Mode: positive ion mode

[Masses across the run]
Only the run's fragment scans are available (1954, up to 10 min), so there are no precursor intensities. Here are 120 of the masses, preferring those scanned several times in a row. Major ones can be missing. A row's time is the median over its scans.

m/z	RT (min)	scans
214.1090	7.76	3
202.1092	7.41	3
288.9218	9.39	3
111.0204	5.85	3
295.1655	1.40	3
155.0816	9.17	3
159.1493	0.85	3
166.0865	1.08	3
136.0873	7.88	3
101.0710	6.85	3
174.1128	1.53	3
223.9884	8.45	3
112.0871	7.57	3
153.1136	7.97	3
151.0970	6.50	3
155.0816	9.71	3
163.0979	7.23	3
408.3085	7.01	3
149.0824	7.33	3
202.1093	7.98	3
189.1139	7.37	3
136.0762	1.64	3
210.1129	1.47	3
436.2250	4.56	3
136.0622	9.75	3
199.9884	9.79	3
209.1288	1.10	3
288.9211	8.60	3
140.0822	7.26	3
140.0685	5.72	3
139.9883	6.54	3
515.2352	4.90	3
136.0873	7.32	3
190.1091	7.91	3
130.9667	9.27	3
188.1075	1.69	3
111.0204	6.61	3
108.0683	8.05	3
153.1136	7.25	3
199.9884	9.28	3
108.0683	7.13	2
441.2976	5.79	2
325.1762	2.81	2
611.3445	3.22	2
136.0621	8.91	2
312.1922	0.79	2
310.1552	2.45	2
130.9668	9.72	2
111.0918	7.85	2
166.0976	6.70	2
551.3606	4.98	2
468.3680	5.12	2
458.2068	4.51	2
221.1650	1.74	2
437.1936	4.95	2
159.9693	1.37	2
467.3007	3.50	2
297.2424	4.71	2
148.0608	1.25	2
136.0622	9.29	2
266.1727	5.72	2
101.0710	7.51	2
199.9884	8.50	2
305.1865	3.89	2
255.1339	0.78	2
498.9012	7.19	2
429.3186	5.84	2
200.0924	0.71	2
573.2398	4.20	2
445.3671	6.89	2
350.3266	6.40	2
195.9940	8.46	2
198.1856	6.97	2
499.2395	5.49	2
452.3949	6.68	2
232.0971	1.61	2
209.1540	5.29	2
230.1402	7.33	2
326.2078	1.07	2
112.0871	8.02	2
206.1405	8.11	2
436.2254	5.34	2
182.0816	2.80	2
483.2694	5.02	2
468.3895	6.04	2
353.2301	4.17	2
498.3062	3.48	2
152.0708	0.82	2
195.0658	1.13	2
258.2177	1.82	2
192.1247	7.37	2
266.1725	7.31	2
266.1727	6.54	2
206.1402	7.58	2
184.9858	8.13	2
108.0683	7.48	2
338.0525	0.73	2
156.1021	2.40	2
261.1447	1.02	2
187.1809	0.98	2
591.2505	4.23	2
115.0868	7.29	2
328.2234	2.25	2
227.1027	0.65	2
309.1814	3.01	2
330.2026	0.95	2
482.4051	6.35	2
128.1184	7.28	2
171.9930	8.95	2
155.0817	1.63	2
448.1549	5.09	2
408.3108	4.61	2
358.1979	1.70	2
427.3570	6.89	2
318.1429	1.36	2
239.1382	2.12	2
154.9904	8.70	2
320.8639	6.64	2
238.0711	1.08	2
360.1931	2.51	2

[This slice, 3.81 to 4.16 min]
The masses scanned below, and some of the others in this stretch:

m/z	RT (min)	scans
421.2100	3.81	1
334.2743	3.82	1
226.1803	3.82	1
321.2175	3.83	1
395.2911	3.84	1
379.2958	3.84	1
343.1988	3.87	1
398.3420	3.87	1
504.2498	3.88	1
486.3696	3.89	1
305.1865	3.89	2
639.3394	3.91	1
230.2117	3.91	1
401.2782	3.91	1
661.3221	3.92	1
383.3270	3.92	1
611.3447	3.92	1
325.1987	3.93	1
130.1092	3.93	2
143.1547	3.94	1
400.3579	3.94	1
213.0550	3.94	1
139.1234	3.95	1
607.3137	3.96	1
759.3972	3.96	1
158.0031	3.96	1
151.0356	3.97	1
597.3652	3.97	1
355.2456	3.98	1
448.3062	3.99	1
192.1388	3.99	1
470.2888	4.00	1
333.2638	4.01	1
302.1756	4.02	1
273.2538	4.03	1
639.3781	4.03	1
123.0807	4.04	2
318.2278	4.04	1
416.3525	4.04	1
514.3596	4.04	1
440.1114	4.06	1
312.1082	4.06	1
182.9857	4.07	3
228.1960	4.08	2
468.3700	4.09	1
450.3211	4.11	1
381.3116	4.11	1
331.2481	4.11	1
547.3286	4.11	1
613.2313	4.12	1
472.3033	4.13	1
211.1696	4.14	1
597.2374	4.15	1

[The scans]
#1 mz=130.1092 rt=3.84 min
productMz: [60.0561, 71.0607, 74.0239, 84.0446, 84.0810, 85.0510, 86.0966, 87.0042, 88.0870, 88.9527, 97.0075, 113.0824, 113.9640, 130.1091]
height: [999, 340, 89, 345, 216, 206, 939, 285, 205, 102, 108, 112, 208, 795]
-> Likely formula C4H11N5 ([M+H]+, ion C4H12N5+).

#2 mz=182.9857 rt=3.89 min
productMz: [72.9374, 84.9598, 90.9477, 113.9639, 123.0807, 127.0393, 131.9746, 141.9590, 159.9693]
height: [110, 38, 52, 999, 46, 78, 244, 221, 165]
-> Reads as inorganic or metal-containing ion.

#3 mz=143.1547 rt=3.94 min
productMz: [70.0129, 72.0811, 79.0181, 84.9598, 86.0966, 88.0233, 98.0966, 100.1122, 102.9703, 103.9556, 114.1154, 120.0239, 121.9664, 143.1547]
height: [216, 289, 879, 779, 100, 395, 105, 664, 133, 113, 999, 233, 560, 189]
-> Likely formula C8H18N2 ([M+H]+, ion C8H19N2+). Some main peaks are unassigned, so the spectrum may be mixed.

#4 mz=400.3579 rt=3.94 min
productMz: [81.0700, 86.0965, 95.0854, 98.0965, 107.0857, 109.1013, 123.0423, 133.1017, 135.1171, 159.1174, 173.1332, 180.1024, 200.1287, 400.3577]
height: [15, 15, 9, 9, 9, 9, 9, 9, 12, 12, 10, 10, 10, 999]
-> Ion formula probably C27H46NO+.
Possible structures for C27H45NO [M+H]+ (probability): CC1CCC(C(C)C2CCC3C4CC=C5CC(O)CCC5(C)C4CCC23C)NC1: 0.14; CC(CCC1NC1(C)C)C1CCC2C3CC=C4CC(O)CCC4(C)C3CCC12C: 0.08; other: 0.78
Assigned peaks: 81.0700 = C6H9+; 86.0965 = C5H12N+; 95.0854 = C7H11+; 98.0965 = C6H12N+; 107.0857 = C8H11+; 109.1013 = C8H13+; 133.1017 = C10H13+; 135.1171 = C10H15+; 159.1174 = C12H15+; 173.1332 = C13H17+; 400.3577 = C27H46NO+ precursor

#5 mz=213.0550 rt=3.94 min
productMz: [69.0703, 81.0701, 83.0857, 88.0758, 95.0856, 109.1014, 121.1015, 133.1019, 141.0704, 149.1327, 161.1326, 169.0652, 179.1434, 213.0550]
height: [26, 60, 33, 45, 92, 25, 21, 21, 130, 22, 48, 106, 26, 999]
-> [M+H]+ of C13H8O3; probably urolithin B, O=c1oc2cc(O)ccc2c2ccccc12 or a near isomer.

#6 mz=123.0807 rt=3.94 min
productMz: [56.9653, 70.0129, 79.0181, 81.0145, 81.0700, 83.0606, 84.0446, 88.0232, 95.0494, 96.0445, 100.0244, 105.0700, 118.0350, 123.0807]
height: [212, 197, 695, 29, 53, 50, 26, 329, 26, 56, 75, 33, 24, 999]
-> Likely formula C8H10O ([M+H]+, ion C8H11O+).

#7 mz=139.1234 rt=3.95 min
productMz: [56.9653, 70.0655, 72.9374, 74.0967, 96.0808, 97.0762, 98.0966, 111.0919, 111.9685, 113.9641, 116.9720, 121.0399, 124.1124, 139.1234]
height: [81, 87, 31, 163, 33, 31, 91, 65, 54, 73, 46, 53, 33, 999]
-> Ion formula probably C8H15N2+. This spectrum alone may not be enough to confirm it.
Assigned peaks: 70.0655 = C4H8N+ (C4H7N lost); 74.0967 = C4H12N+ (C4H3N lost); 96.0808 = C6H10N+ (C2H5N lost); 97.0762 = C5H9N2+ (C3H6 lost); 98.0966 = C6H12N+ (C2H3N lost); 111.0919 = C6H11N2+ (C2H4 lost); 139.1234 = C8H15N2+ precursor

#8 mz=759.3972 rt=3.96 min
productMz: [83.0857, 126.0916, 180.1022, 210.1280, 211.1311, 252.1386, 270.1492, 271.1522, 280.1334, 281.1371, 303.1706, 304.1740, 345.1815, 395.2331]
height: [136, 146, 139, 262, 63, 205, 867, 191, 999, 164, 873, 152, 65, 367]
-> Fragments with one fitting formula: 126.0916 C7H12NO+, 83.0857 C6H11+.

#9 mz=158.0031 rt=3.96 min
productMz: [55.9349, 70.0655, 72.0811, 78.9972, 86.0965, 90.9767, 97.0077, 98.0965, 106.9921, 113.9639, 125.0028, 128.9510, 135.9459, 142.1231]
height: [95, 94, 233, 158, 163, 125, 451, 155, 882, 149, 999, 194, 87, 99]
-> Not annotated.

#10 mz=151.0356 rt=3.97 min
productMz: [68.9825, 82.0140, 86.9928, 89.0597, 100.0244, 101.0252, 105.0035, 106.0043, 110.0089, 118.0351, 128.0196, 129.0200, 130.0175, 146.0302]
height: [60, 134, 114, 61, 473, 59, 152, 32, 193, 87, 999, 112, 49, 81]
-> Probably not a sample metabolite as such: magnesium adduct ion, MgC5H7N2O2+.

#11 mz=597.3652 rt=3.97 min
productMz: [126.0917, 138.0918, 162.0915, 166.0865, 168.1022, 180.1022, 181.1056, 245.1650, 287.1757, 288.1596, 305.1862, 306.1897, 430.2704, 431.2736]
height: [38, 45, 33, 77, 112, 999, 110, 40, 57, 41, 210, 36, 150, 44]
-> [M+H]+ of C33H48N4O6; best candidate, uncertain: Stercobilinogen, CCC1C(=O)NC(Cc2[nH]c(Cc3[nH]c(CC4NC(=O)C(C)C4CC)c(C)c3CCC(=O)O)c(CCC(=O)O)c2C)C1C. Likely class: Tetrapyrroles and derivatives.
Possible structures for C33H48N4O6 [M+H]+ (probability): Stercobilinogen, CCC1C(=O)NC(Cc2[nH]c(Cc3[nH]c(CC4NC(=O)C(C)C4CC)c(C)c3CCC(=O)O)c(CCC(=O)O)c2C)C1C: 0.60; other: 0.40
Assigned peaks: 138.0918 = C8H12NO+; 166.0865 = C9H12NO2+; 168.1022 = C9H14NO2+; 180.1022 = C10H14NO2+; 287.1757 = C17H23N2O2+; 288.1596 = C17H22NO3+; 305.1862 = C17H25N2O3+; 430.2704 = C24H36N3O4+

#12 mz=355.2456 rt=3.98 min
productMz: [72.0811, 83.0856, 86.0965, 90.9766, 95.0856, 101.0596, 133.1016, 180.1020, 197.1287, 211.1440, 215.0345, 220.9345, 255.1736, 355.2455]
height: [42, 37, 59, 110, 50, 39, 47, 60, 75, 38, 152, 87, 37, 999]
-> Fragments with one fitting formula: 133.1016 C10H13+, 101.0596 C5H9O2+, 95.0856 C7H11+, 86.0965 C5H12N+, 83.0856 C6H11+, 72.0811 C4H10N+. Commonly read as 86.0965 (leucine or isoleucine immonium), though other structures fit.

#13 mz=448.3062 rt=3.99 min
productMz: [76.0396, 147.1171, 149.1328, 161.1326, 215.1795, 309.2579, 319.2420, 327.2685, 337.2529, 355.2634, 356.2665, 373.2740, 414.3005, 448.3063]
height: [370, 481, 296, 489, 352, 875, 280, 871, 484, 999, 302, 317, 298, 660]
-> Composition C26H42NO5+; not identified further. Likely class: Steroids and steroid derivatives.
Assigned peaks: 76.0396 = C2H6NO2+; 147.1171 = C11H15+; 149.1328 = C11H17+; 161.1326 = C12H17+; 215.1795 = C16H23+; 309.2579 = C23H33+; 319.2420 = C24H31+; 327.2685 = C23H35O+; 337.2529 = C24H33O+; 355.2634 = C24H35O2+ (C2H7NO3 lost); 373.2740 = C24H37O3+ (C2H5NO2 lost); 448.3063 = C26H42NO5+ precursor

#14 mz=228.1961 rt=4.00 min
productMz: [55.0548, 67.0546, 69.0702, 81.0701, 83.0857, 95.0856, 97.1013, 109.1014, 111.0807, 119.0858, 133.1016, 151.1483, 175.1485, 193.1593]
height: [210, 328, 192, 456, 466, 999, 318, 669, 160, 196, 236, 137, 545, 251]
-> Composition C13H26NO2+; not identified further. Likely class: Fatty Acyls.
Assigned peaks: 55.0548 = C4H7+; 67.0546 = C5H7+; 69.0702 = C5H9+; 81.0701 = C6H9+; 83.0857 = C6H11+; 95.0856 = C7H11+; 97.1013 = C7H13+; 109.1014 = C8H13+; 111.0807 = C7H11O+; 119.0858 = C9H11+; 133.1016 = C10H13+; 151.1483 = C11H19+ (C2H7NO2 lost); 175.1485 = C13H19+ (2 H2O + NH3 lost); 193.1593 = C13H21O+ (H2O + NH3 lost)

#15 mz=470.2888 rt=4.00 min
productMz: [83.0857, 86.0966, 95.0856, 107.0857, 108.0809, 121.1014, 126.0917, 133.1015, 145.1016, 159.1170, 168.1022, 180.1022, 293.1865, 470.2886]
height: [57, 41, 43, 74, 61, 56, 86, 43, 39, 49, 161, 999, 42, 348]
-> Likely formula C26H41NO5 ([M+Na]+, ion C26H41NNaO5+). Another ion of the same compound would help confirm this.
Assigned peaks: 83.0857 = C6H11+; 86.0966 = C5H12N+; 95.0856 = C7H11+; 107.0857 = C8H11+; 108.0809 = C7H10N+; 121.1014 = C9H13+; 126.0917 = C7H12NO+; 133.1015 = C10H13+; 159.1170 = C12H15+; 168.1022 = C9H14NO2+; 180.1022 = C10H14NO2+; 470.2886 = C26H41NNaO5+ precursor

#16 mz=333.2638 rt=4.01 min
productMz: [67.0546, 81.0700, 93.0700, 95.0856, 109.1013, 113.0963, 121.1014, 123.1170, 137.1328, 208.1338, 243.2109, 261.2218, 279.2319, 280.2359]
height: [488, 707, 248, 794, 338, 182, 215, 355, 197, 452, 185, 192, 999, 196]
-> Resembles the [M+H]+ spectrum of FA 18:1;O2 (m/z 315.2530); the precursor differs by +H2O. That gives C18H37O5+. The link is tentative.
Assigned peaks: 67.0546 = C5H7+; 81.0700 = C6H9+; 93.0700 = C7H9+; 95.0856 = C7H11+; 109.1013 = C8H13+; 113.0963 = C7H13O+; 121.1014 = C9H13+; 123.1170 = C9H15+; 137.1328 = C10H17+; 243.2109 = C18H27+; 261.2218 = C18H29O+; 279.2319 = C18H31O2+ (3 H2O lost)

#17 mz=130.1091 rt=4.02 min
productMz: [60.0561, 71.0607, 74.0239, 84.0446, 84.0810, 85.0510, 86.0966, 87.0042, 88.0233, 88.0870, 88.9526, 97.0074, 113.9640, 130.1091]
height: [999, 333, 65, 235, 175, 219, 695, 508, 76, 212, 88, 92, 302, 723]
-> Likely formula C4H11N5 ([M+H]+, ion C4H12N5+).

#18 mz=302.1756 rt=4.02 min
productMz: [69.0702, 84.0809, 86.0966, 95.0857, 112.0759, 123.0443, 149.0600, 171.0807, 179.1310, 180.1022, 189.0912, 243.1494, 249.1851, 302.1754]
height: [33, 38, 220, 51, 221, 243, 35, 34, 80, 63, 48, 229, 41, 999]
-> Likely formula C18H23NO3 ([M+H]+, ion C18H24NO3+).
Possible structures for C18H23NO3 [M+H]+ (probability): O=C(C=CC=CCCc1ccc(O)c(O)c1)N1CCCCC1 (in silico): 0.17; other: 0.83
Assigned peaks: 69.0702 = C5H9+; 84.0809 = C5H10N+; 86.0966 = C5H12N+; 95.0857 = C7H11+; 112.0759 = C6H10NO+; 123.0443 = C7H7O2+; 149.0600 = C9H9O2+; 171.0807 = C12H11O+; 179.1310 = C11H17NO+•; 180.1022 = C10H14NO2+; 189.0912 = C12H13O2+; 302.1754 = C18H24NO3+ precursor

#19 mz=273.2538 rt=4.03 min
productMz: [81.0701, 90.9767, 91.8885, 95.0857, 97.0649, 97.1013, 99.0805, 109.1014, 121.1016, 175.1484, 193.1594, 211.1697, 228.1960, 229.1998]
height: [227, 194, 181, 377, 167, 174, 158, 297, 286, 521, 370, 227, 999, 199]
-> Mass differences fit C2H7N to 228.1960. Fragments with one fitting formula: 109.1014 C8H13+, 99.0805 C6H11O+, 97.1013 C7H13+, 95.0857 C7H11+, 81.0701 C6H9+. Ranked ion formulas (unconfirmed): C15H33N2O2+, score 0.09.

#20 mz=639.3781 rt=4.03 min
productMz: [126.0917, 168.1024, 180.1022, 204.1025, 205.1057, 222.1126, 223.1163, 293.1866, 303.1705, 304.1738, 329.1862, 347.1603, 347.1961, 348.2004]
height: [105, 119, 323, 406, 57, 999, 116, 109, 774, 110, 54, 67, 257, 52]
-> Fragments with one fitting formula: 168.1024 C9H14NO2+, 126.0917 C7H12NO+.

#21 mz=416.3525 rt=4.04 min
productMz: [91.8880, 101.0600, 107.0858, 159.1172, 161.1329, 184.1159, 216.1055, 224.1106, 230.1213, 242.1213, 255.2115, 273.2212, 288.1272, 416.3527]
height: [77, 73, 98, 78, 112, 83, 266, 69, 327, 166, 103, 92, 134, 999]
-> Composition C27H46NO2+; not identified further. This scan alone may not settle the call.

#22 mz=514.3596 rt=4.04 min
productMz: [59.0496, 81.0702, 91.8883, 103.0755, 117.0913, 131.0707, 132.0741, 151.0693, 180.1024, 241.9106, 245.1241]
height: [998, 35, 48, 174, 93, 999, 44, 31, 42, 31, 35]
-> Likely formula C24H48O10 ([M+NH4]+, ion C24H52NO10+).
Possible structures for C24H48O10 [M+NH4]+ (probability): CC(O)COC(C)COC(C)COC(C)COC(C)COC(C)COC(C)COC(C)C(=O)O (in silico): 0.16; CC(O)COC(C)COC(C)COC(C)C(=O)OC(C)COC(C)COC(C)COC(C)CO: 0.08; CC(O)COC(C)COC(C)COC(C)COC(C)COC(C)COC(C)COCCC(=O)O: 0.04; other: 0.72
Assigned peaks: 59.0496 = C3H7O+; 103.0755 = C5H11O2+; 117.0913 = C6H13O2+; 131.0707 = C6H11O3+; 180.1024 = C10H14NO2+

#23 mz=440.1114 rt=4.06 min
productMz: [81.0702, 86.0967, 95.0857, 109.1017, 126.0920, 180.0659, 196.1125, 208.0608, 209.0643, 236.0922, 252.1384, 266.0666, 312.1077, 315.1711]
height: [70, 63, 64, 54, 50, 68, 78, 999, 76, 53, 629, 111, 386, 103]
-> Fragments with one fitting formula: 126.0920 C7H12NO+, 109.1017 C8H13+, 95.0857 C7H11+, 86.0967 C5H12N+, 81.0702 C6H9+.

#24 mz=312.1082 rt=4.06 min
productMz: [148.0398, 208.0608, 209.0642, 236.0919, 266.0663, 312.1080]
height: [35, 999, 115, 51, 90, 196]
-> Ion formula probably C14H18NO7+.
Assigned peaks: 208.0608 = C10H10NO4+; 236.0919 = C12H14NO4+ (C2H4O3 lost); 266.0663 = C12H12NO6+ (C2H6O lost); 312.1080 = C14H18NO7+ precursor

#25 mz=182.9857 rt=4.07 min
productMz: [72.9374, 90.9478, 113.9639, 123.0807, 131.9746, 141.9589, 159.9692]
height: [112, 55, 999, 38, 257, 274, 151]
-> Reads as inorganic or metal-containing ion.

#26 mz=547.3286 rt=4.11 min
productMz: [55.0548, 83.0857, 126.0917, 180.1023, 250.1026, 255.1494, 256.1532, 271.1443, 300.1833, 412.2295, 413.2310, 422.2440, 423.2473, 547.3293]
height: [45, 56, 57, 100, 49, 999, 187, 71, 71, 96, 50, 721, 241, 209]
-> Likely formula C32H42N4O4 ([M+H]+, ion C32H43N4O4+).
Assigned peaks: 55.0548 = C4H7+; 83.0857 = C6H11+; 126.0917 = C7H12NO+; 180.1023 = C10H14NO2+; 255.1494 = C16H19N2O+; 271.1443 = C16H19N2O2+; 422.2440 = C25H32N3O3+; 547.3293 = C32H43N4O4+ precursor

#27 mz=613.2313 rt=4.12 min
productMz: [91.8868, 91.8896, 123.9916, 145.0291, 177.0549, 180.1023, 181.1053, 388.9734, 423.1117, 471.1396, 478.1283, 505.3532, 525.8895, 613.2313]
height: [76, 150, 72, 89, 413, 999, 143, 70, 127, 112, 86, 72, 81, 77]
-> Likely formula C33H35FN2O7 ([M+Na]+, ion C33H35FN2NaO7+). Another ion of the same compound would help confirm this.
Assigned peaks: 177.0549 = C10H9O3+; 180.1023 = C10H14NO2+; 423.1117 = C24H17FN2NaO3+; 471.1396 = C32H20FO3+; 613.2313 = C33H35FN2NaO7+ precursor

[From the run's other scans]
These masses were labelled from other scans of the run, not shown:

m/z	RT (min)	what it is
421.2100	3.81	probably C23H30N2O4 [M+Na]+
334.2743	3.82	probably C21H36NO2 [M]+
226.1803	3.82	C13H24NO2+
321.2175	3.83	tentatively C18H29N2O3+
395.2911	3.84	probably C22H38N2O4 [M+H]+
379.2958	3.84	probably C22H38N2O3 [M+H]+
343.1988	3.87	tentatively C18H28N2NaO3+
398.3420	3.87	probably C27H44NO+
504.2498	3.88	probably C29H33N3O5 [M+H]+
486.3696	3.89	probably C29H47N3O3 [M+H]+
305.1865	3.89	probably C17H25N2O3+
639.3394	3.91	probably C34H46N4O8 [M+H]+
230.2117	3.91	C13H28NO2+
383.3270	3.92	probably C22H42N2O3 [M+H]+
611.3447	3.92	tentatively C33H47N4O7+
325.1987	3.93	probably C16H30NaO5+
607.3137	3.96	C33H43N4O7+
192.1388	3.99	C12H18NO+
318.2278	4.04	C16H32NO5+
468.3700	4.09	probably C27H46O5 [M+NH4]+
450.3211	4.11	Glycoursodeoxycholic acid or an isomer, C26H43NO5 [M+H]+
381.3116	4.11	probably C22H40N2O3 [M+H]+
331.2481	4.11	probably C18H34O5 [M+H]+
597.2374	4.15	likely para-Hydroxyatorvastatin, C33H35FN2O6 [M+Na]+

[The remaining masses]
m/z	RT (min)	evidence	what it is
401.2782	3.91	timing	probably [M+Na]+ of the molecule that gives 379.2958 (C22H38N2O3)
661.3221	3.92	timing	probably [M+Na]+ of the molecule that gives 639.3394 (C34H46N4O8)
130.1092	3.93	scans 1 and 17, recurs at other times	probably C4H11N5 [M+H]+ (perhaps background, or a peak's tail)
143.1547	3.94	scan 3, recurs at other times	probably C8H18N2 [M+H]+ (the spectrum may be mixed) (perhaps background, or a peak's tail)
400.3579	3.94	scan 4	tentatively C27H46NO+
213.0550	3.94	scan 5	likely urolithin B or an isomer, C13H8O3 [M+H]+
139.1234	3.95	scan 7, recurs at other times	tentatively C8H15N2+ (perhaps background, or a peak's tail)
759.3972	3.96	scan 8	unassigned
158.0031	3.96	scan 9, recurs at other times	unassigned (perhaps background, or a peak's tail)
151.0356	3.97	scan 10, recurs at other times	probably a magnesium adduct ion (perhaps background, or a peak's tail)
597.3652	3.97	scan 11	tentatively Stercobilinogen, C33H48N4O6 [M+H]+
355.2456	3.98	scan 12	unassigned
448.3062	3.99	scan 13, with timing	probably [M+H]+ of the molecule that gives 470.2888 (C26H41NO5)
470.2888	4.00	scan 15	probably C26H41NO5 [M+Na]+
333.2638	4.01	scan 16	C18H37O5+
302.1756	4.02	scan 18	probably C18H23NO3 [M+H]+
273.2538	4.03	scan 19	unassigned
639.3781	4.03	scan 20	unassigned
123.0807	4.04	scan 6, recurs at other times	probably C8H10O [M+H]+ (perhaps background, or a peak's tail)
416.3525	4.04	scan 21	probably C27H46NO2+
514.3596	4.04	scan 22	probably C24H48O10 [M+NH4]+
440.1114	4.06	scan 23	unassigned
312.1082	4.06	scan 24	tentatively C14H18NO7+
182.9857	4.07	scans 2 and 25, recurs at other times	probably an inorganic or metal-containing ion (perhaps background, or a peak's tail)
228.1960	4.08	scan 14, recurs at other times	C13H26NO2+ (perhaps background, or a peak's tail)
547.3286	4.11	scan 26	probably C32H42N4O4 [M+H]+
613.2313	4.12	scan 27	probably C33H35FN2O7 [M+Na]+
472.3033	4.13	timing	probably [M+Na]+ of the molecule that gives 450.3211 (Glycoursodeoxycholic acid or an isomer)
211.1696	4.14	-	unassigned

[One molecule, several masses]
- At 3.84 min, 2 masses probably come from one molecule, C22H38N2O3: 379.2958 [M+H]+ and 401.2782 [M+Na]+.
- At 3.91 min, 2 masses probably come from one molecule, C34H46N4O8: 639.3394 [M+H]+ and 661.3221 [M+Na]+.
- At 4.00 min, 2 masses probably come from one molecule, C26H41NO5: 470.2888 [M+Na]+ and 448.3062 [M+H]+.
- At 4.11 min, 2 masses probably come from one molecule, Glycoursodeoxycholic acid or an isomer (C26H43NO5): 450.3211 [M+H]+ and 472.3033 [M+Na]+.